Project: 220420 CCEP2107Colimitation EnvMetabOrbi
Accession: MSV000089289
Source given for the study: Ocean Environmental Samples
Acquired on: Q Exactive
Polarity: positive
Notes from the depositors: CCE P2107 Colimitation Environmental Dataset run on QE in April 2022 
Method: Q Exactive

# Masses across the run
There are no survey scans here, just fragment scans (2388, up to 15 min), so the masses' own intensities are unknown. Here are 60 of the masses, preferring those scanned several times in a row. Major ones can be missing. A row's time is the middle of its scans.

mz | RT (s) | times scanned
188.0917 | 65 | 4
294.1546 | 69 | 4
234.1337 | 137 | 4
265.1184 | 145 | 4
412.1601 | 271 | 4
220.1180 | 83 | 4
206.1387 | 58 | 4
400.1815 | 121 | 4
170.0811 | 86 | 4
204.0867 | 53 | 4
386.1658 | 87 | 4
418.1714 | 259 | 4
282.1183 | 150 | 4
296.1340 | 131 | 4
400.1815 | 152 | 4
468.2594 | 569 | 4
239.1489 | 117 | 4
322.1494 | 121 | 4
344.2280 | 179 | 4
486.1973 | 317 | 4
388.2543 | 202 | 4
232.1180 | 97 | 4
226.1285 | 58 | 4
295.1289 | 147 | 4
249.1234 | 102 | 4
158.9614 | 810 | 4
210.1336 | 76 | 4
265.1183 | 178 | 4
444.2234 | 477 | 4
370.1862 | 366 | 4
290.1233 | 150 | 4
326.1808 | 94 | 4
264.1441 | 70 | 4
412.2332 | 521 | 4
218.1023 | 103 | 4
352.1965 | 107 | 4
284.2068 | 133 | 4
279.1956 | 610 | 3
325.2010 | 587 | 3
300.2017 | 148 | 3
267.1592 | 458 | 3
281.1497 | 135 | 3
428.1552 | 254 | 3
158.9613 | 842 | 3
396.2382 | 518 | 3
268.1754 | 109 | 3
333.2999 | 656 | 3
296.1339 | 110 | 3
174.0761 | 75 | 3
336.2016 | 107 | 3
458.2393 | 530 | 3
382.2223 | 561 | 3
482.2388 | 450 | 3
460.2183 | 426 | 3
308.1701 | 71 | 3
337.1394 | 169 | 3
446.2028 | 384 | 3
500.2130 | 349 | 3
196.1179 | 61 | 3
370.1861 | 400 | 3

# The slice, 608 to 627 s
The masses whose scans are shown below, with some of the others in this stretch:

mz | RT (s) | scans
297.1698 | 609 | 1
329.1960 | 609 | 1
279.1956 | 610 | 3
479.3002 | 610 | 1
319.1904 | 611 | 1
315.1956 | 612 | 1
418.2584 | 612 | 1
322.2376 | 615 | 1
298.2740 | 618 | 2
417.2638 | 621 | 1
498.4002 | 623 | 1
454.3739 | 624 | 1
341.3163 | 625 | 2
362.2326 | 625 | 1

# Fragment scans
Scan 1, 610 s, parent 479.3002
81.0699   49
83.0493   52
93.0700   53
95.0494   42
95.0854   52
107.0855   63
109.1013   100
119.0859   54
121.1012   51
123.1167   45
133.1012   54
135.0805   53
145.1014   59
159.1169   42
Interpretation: The ion is C27H43O7+. Confidence 1.00.
Peaks:
- 159.1169 C12H15+
- 145.1014 C11H13+
- 135.0805 C9H11O+
- 133.1012 C10H13+
- 123.1167 C9H15+
- 121.1012 C9H13+
- 119.0859 C9H11+
- 109.1013 C8H13+
- 107.0855 C8H11+
- 95.0854 C7H11+
- 95.0494 C6H7O+
- 93.0700 C7H9+
- 83.0493 C5H7O+
- 81.0699 C6H9+

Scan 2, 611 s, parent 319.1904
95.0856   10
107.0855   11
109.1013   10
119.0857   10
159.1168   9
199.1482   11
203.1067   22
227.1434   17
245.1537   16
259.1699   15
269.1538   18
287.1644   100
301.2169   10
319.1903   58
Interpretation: The ion is C19H27O4+. Confidence 1.00.
Peaks:
- 319.1903 precursor
- 287.1644 C18H23O3+
- 269.1538 C18H21O2+
- 259.1699 C17H23O2+
- 245.1537 C16H21O2+
- 227.1434 C16H19O+
- 203.1067 C13H15O2+
- 199.1482 C15H19+
- 159.1168 C12H15+
- 119.0857 C9H11+
- 109.1013 C8H13+
- 107.0855 C8H11+
- 95.0856 C7H11+

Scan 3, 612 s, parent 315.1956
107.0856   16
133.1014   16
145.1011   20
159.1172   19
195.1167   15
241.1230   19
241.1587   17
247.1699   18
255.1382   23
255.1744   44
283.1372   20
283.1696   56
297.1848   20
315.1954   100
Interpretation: The ion is C20H27O3+. Confidence 0.99.
Peaks:
- 315.1954 precursor
- 297.1848 C20H25O2+
- 283.1696 C19H23O2+
- 255.1744 C18H23O+
- 255.1382 C17H19O2+
- 247.1699 C16H23O2+
- 241.1587 C17H21O+
- 241.1230 C16H17O2+
- 195.1167 C15H15+
- 159.1172 C12H15+
- 145.1011 C11H13+
- 133.1014 C10H13+
- 107.0856 C8H11+

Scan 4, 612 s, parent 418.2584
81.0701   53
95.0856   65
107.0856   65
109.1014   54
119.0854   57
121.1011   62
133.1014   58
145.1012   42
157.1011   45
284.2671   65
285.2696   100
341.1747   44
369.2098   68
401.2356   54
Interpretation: Best ion formula, uncertain: C24H36NO5+. Confidence 0.68.
Peaks:
- 341.1747 C21H25O4+
- 157.1011 C12H13+
- 145.1012 C11H13+
- 133.1014 C10H13+
- 121.1011 C9H13+
- 119.0854 C9H11+
- 109.1014 C8H13+
- 107.0856 C8H11+
- 95.0856 C7H11+
- 81.0701 C6H9+

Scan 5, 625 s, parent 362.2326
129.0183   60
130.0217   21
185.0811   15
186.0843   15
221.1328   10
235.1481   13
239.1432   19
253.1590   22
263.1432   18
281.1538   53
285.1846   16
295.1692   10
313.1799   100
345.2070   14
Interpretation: Best ion formula, uncertain: C21H32NO4+. Confidence 0.63.
Peaks:
- 345.2070 C21H29O4+
- 313.1799 C20H25O3+
- 295.1692 C20H23O2+
- 285.1846 C19H25O2+
- 281.1538 C19H21O2+
- 263.1432 C19H19O+
- 253.1590 C18H21O+
- 235.1481 C18H19+
- 185.0811 C9H13O4+
- 129.0183 C5H5O4+

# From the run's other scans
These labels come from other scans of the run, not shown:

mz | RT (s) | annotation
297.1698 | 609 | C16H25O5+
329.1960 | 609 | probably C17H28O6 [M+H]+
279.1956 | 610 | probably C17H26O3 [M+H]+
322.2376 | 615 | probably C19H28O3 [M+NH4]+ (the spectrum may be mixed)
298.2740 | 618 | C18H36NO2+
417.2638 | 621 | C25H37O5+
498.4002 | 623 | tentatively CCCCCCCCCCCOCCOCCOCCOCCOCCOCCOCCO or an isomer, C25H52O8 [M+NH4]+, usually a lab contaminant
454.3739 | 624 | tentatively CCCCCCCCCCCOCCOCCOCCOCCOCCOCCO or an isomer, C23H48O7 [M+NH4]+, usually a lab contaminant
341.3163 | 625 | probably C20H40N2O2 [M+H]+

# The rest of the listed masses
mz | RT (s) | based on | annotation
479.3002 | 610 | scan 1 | C27H43O7+
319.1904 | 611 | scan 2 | C19H27O4+
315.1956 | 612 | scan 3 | C20H27O3+
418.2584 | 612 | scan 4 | tentatively C24H36NO5+
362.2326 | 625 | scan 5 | tentatively C21H32NO4+